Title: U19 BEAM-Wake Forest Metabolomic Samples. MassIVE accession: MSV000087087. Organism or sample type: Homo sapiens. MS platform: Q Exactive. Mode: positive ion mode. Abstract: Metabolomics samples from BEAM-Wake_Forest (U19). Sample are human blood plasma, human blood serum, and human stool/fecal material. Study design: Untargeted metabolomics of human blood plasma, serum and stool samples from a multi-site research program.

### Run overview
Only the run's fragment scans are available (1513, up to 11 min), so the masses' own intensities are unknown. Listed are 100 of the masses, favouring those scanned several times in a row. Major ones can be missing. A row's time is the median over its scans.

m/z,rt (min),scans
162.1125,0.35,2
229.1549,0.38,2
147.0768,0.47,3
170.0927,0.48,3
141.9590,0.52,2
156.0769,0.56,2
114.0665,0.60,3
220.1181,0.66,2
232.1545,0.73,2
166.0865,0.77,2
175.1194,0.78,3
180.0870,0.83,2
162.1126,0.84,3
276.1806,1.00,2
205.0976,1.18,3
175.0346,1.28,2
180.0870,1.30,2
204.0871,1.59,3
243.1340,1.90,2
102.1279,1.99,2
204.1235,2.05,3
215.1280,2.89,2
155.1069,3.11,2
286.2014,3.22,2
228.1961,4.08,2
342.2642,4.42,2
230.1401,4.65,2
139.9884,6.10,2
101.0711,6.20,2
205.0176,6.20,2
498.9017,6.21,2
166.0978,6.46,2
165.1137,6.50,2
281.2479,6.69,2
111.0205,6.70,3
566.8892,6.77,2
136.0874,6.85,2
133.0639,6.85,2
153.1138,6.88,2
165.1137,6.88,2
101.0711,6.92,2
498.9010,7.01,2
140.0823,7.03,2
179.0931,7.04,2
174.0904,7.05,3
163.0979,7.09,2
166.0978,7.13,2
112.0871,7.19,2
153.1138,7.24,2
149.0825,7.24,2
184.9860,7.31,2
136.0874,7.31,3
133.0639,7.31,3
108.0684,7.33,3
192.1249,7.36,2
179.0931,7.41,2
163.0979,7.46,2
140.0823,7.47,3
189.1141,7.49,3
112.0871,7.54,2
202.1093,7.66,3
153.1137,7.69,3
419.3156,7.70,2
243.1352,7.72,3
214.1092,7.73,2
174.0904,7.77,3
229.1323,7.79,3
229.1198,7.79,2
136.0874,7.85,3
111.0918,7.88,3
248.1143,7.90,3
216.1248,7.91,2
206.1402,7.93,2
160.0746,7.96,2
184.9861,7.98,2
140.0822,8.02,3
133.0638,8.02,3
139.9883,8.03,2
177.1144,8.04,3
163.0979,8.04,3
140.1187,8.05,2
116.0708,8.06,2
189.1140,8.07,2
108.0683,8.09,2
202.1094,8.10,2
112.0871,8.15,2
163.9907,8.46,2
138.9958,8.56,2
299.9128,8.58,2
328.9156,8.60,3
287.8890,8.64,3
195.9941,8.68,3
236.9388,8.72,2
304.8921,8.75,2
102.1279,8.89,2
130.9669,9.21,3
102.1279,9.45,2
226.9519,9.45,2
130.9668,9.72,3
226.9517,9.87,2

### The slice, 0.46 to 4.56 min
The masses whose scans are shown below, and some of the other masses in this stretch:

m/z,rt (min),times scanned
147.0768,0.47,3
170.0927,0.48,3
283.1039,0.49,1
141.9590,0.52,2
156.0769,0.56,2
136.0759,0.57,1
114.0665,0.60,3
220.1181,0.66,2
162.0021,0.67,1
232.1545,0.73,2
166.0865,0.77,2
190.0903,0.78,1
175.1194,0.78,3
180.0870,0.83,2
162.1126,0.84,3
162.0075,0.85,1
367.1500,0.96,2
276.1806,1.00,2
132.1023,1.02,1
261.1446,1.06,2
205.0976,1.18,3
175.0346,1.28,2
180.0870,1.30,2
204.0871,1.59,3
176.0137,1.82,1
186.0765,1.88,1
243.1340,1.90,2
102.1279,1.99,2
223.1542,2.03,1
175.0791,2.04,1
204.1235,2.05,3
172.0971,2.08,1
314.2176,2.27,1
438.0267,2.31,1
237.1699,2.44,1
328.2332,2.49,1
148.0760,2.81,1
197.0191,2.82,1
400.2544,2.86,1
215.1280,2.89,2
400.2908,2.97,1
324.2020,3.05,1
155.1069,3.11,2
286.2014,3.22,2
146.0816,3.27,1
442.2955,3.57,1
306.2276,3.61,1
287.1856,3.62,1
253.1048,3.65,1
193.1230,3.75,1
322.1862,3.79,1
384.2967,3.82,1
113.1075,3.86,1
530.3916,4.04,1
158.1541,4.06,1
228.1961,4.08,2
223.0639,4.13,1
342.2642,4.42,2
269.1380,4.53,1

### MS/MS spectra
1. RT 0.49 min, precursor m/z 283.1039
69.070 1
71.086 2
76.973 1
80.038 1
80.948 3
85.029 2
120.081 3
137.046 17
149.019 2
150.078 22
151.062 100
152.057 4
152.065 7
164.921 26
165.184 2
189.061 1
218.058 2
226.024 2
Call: Ion C11H15N4O5+, likely [M+H]+ of C11H14N4O5; structure open.
Structure candidates for C11H14N4O5 [M+H]+, most likely first:
1-Methylinosine, Cn1cnc2c(ncn2C2OC(CO)C(O)C2O)c1=O 20%
6-O-methylinosine, COc1ncnc2c1ncn2C1OC(CO)C(O)C1O 15%
Cn1cnc(=O)c2ncn(C3OC(CO)C(O)C3O)c21 3%
dehydrocoformycin, O=C1CNC=Nc2c1ncn2C1OC(CO)C(O)C1O 3%
not listed 59%
Peak formulas, by exact mass:
m/z 151.062 C6H7N4O+ (C5H8O4 lost)
m/z 137.046 C5H5N4O+ (C6H10O4 lost)

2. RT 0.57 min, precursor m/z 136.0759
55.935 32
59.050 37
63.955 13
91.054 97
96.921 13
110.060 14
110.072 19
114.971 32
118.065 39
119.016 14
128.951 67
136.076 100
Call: Composition C8H10NO+; not identified further. Possibly formed in the source.

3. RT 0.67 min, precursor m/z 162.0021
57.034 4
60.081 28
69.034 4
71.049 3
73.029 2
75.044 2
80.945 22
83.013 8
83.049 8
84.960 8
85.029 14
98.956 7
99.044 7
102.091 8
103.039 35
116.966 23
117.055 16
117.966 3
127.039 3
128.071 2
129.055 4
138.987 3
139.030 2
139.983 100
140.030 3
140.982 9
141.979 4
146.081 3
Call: Low-mass fragments fit 83.013 C4H3O2+. No formula scored well. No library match.

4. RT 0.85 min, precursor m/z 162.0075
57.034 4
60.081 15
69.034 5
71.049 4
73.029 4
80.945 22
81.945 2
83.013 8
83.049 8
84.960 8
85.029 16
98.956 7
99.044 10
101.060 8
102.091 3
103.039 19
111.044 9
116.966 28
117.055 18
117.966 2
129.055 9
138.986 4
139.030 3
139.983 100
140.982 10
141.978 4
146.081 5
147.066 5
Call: Low-mass fragments fit 111.044 C6H7O2+, 99.044 C5H7O2+, 85.029 C4H5O2+, 83.049 C5H7O+, 83.013 C4H3O2+. No formula scored well. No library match.

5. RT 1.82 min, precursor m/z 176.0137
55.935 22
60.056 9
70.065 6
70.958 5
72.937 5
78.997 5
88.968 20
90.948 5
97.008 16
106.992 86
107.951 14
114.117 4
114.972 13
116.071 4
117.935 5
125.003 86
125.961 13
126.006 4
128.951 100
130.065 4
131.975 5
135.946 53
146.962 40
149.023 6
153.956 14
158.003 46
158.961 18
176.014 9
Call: Neutral losses: H2O to 158.003, C5H8 to 107.951. No formula scored well. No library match.

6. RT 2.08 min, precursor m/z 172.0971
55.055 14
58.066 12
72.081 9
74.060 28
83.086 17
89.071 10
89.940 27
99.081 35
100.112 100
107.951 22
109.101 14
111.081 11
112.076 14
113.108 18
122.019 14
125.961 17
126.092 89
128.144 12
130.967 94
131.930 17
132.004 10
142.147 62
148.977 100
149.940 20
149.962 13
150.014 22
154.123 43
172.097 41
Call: Ion C8H14NO3+, likely [M+H]+ of C8H13NO3; structure open. Much of the strong signal is not assigned to this ion.

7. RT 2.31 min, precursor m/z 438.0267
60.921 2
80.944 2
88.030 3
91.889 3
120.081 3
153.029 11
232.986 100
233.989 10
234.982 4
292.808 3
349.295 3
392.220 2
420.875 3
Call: Reads as inorganic or metal-containing ion.

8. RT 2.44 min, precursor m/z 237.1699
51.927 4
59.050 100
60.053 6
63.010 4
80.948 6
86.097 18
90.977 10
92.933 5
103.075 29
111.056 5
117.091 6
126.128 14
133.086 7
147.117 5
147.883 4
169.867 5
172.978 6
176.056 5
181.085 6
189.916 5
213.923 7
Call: Low-mass fragments fit 133.086 C6H13O3+, 126.128 C8H16N+, 117.091 C6H13O2+, 103.075 C5H11O2+, 86.097 C5H12N+, 59.050 C3H7O+. No formula scored well. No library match.

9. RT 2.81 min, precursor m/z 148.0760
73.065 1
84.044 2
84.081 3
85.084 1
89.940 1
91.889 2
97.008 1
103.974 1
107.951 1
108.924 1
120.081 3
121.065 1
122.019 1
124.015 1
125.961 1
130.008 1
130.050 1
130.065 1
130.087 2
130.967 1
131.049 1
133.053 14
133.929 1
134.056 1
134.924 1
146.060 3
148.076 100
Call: Ion C9H10NO+, likely [M+H]+ of C9H9NO; structure open.
Structure candidates for C9H9NO [M+H]+, most likely first:
3-methyl-1H-indol-5-ol, Cc1c[nH]c2ccc(O)cc12 15%
not listed 85%
Peak formulas, by exact mass:
m/z 148.076 precursor
m/z 133.053 C8H7NO+•
m/z 131.049 C9H7O+ (NH3 lost)
m/z 130.065 C9H8N+ (H2O lost)
m/z 121.065 C8H9O+ (HCN lost)
m/z 120.081 C8H10N+ (CO lost)
m/z 84.044 C4H6NO+ (C5H4 lost)

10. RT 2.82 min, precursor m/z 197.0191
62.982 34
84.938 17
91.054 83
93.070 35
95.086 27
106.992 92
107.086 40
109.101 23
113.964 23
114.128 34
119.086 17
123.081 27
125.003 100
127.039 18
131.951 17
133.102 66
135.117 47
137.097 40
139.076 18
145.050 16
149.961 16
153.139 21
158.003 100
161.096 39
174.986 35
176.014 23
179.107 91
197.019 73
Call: No formula scored well. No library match.

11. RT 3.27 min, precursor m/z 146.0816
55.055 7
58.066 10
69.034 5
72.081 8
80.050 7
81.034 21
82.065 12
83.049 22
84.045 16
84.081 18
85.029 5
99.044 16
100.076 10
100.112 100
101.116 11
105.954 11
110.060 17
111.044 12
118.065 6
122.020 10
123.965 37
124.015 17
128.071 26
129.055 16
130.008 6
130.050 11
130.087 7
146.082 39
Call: Ion formula probably C6H12NO3+.
Peak formulas, by exact mass:
m/z 146.082 precursor
m/z 130.050 C5H8NO3+ (CH4 lost)
m/z 129.055 C6H9O3+ (NH3 lost)
m/z 128.071 C6H10NO2+ (H2O lost)
m/z 111.044 C6H7O2+ (H2O + NH3 lost)
m/z 110.060 C6H8NO+ (2 H2O lost)
m/z 100.076 C5H10NO+ (CH2O2 lost)
m/z 99.044 C5H7O2+ (CH5NO lost)
m/z 85.029 C4H5O2+ (C2H7NO lost)
m/z 84.081 C5H10N+ (CH2O3 lost)
m/z 84.045 C4H6NO+ (C2H6O2 lost)
m/z 83.049 C5H7O+ (CH5NO2 lost)
m/z 82.065 C5H8N+ (CH2O2 + H2O lost)
m/z 81.034 C5H5O+
m/z 80.050 C5H6N+
m/z 72.081 C4H10N+ (C2H2O3 lost)
m/z 69.034 C4H5O+ (C2H7NO2 lost)
m/z 58.066 C3H8N+ (C3H4O3 lost)
m/z 55.055 C4H7+ (C2H5NO3 lost)

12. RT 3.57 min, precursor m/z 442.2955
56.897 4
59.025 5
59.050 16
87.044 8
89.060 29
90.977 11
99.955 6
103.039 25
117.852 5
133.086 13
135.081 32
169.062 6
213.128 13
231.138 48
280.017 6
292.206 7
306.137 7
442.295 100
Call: Low-mass fragments fit 135.081 C9H11O+, 133.086 C6H13O3+, 103.039 C4H7O3+, 89.060 C4H9O2+, 87.044 C4H7O2+, 59.050 C3H7O+. No formula scored well. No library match.

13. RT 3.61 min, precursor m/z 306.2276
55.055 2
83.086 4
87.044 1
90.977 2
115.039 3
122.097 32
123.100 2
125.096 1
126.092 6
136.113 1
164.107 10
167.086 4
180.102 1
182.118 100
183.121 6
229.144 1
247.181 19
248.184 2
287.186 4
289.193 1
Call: Ion formula probably C15H32NO5+. This ion alone may not settle the call. Much of the strong signal is not assigned to this ion.

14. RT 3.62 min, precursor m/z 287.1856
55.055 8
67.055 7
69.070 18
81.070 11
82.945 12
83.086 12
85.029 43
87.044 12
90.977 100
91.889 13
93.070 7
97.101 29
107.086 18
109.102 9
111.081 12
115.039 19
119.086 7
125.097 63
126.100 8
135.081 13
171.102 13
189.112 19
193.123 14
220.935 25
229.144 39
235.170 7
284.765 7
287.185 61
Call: Low-mass fragments fit 171.102 C9H15O3+, 125.097 C8H13O+, 115.039 C5H7O3+, 111.081 C7H11O+, 109.102 C8H13+, 107.086 C8H11+, 97.101 C7H13+, 93.070 C7H9+, 87.044 C4H7O2+, 85.029 C4H5O2+, 83.086 C6H11+, 81.070 C6H9+, 69.070 C5H9+, 67.055 C5H7+. No formula scored well. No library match.

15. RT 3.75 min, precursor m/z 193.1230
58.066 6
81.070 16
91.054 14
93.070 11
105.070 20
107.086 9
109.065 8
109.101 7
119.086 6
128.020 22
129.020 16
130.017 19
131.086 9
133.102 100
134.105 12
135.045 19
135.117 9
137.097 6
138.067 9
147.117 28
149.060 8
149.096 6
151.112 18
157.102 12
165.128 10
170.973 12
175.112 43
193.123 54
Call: Neutral losses: H2O to 175.112, C2H2O to 151.112, CH2O2 to 147.117, C2H4O2 to 133.102. Ranked ion formulas (unconfirmed): C12H17O2+, score 0.74. Assuming C12H17O2+: fragments: 175.112 C12H15O+, 165.128 C11H17O+, 157.102 C12H13+, 151.112 C10H15O+, 149.096 C10H13O+, 149.060 C9H9O2+, 147.117 C11H15+, 137.097 C9H13O+, 135.117 C10H15+, 135.045 C8H7O2+, 133.102 C10H13+, 131.086 C10H11+, 119.086 C9H11+, 109.101 C8H13+, 109.065 C7H9O+, 107.086 C8H11+, 105.070 C8H9+, 93.070 C7H9+, 91.054 C7H7+, 81.070 C6H9+. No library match.

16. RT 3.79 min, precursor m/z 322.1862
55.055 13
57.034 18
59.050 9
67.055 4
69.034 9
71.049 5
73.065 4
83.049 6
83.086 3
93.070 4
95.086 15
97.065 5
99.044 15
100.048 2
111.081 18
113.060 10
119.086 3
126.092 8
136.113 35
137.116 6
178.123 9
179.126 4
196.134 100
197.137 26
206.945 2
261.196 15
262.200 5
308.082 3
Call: Ion formula probably C14H28NO7+. The call may need more than this one scan.
Peak formulas, by exact mass:
m/z 196.134 C11H18NO2+
m/z 178.123 C11H16NO+
m/z 113.060 C6H9O2+
m/z 111.081 C7H11O+
m/z 99.044 C5H7O2+
m/z 97.065 C6H9O+
m/z 95.086 C7H11+
m/z 93.070 C7H9+
m/z 83.049 C5H7O+
m/z 71.049 C4H7O+
m/z 69.034 C4H5O+
m/z 59.050 C3H7O+
m/z 57.034 C3H5O+
m/z 55.055 C4H7+

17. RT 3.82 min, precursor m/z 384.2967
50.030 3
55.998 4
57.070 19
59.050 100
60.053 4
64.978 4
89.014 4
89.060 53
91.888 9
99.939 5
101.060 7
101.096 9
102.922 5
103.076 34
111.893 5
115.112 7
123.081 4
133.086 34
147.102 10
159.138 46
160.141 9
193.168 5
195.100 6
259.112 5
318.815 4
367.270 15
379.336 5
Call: Ion C18H42NO7+, likely [M+NH4]+ of C18H38O7; structure open. Likely class: Organooxygen compounds.
Structure candidates for C18H38O7 [M+NH4]+, most likely first:
CCCCOCCCOCCOCCOCCOCCOCCOC (in silico) 7%
CCCCCOCCOCCOCCOCCOCCOCCOC 6%
not listed 87%
Peak formulas, by exact mass:
m/z 367.270 C18H39O7+ (NH3 lost)
m/z 159.138 C9H19O2+
m/z 147.102 C7H15O3+
m/z 133.086 C6H13O3+
m/z 123.081 C8H11O+
m/z 115.112 C7H15O+
m/z 103.076 C5H11O2+
m/z 101.096 C6H13O+
m/z 101.060 C5H9O2+
m/z 89.060 C4H9O2+
m/z 59.050 C3H7O+
m/z 57.070 C4H9+

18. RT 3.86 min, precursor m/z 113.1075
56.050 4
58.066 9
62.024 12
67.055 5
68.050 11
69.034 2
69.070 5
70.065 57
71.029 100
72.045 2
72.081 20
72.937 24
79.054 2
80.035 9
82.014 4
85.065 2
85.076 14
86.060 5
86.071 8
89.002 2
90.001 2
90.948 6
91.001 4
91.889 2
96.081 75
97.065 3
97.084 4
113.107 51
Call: Ion C6H13N2+, likely [M+H]+ of C6H12N2; structure open.
Peak formulas, by exact mass:
m/z 113.107 precursor
m/z 96.081 C6H10N+ (NH3 lost)
m/z 85.076 C4H9N2+ (C2H4 lost)
m/z 72.081 C4H10N+ (C2H3N lost)
m/z 70.065 C4H8N+ (C2H5N lost)
m/z 69.070 C5H9+ (CH4N2 lost)
m/z 68.050 C4H6N+ (C2H7N lost)
m/z 67.055 C5H7+ (CH6N2 lost)
m/z 58.066 C3H8N+ (C3H5N lost)
m/z 56.050 C3H6N+ (C3H7N lost)

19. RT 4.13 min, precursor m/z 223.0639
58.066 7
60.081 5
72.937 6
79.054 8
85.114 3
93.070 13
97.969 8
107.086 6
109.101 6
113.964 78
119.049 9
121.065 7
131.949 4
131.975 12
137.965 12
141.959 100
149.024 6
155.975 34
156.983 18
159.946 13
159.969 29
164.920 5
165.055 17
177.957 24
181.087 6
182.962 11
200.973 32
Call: Reads as inorganic or metal-containing ion.

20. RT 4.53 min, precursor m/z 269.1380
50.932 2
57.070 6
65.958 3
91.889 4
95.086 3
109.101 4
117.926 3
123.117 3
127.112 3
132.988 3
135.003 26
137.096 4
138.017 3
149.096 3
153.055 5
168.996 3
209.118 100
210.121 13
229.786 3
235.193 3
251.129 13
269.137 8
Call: Ion C14H21O5+, likely [M+H]+ of C14H20O5; structure open.
Structure candidates for C14H20O5 [M+H]+, most likely first:
CCCCCc1oc(CCC(=O)O)c(C(=O)O)c1C 51%
not listed 49%
Peak formulas, by exact mass:
m/z 269.137 precursor
m/z 251.129 C14H19O4+ (H2O lost)
m/z 209.118 C12H17O3+ (C2H4O2 lost)
m/z 153.055 C8H9O3+ (C6H12O2 lost)
m/z 137.096 C9H13O+ (C5H8O4 lost)
m/z 57.070 C4H9+

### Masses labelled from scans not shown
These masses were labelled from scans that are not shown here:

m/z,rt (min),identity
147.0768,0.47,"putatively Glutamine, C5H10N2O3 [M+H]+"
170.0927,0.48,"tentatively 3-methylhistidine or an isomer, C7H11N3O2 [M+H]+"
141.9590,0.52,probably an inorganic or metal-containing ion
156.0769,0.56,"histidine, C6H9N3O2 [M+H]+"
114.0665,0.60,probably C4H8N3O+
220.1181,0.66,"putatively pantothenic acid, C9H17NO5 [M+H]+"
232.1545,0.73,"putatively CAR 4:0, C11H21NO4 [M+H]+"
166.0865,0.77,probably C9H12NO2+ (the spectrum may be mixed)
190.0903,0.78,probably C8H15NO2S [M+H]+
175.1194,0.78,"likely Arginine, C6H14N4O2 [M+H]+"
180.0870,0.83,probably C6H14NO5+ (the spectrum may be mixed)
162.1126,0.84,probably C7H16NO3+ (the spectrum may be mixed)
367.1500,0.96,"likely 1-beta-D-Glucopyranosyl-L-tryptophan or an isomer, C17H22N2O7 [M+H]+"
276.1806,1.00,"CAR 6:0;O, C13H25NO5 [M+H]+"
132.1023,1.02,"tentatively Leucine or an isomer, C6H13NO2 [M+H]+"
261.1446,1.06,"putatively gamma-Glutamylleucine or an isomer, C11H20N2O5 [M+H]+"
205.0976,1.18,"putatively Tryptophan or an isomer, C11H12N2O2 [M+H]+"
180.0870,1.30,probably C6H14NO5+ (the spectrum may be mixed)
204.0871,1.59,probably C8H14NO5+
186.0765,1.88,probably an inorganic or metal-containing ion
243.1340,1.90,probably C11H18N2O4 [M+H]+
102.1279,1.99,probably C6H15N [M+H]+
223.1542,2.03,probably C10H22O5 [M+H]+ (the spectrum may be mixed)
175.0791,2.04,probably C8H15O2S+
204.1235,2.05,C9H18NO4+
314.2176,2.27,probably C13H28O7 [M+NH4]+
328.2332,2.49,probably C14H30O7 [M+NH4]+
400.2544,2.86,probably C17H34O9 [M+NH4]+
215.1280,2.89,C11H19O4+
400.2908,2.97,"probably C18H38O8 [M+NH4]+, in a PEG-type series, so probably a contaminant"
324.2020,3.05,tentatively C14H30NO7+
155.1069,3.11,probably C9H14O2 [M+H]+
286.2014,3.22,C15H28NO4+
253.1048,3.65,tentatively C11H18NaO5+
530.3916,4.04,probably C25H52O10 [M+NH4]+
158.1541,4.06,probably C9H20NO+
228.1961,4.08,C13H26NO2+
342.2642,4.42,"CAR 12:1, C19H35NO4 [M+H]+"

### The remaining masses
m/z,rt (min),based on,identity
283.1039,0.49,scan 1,probably C11H14N4O5 [M+H]+
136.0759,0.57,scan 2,probably C8H10NO+
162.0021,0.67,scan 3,no label
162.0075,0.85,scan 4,no label
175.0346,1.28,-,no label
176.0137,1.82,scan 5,no label
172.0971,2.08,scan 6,probably C8H13NO3 [M+H]+ (the spectrum may be mixed)
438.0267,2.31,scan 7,probably an inorganic or metal-containing ion
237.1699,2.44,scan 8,no label
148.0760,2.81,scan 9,probably C9H9NO [M+H]+
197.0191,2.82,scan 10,no label
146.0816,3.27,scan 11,tentatively C6H12NO3+
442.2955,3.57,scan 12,no label
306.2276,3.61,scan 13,tentatively C15H32NO5+ (the spectrum may be mixed)
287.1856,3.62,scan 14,no label
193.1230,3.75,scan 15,no label
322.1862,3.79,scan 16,tentatively C14H28NO7+
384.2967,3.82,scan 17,probably C18H38O7 [M+NH4]+
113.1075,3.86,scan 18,probably C6H12N2 [M+H]+
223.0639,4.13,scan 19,probably an inorganic or metal-containing ion
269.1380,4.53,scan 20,probably C14H20O5 [M+H]+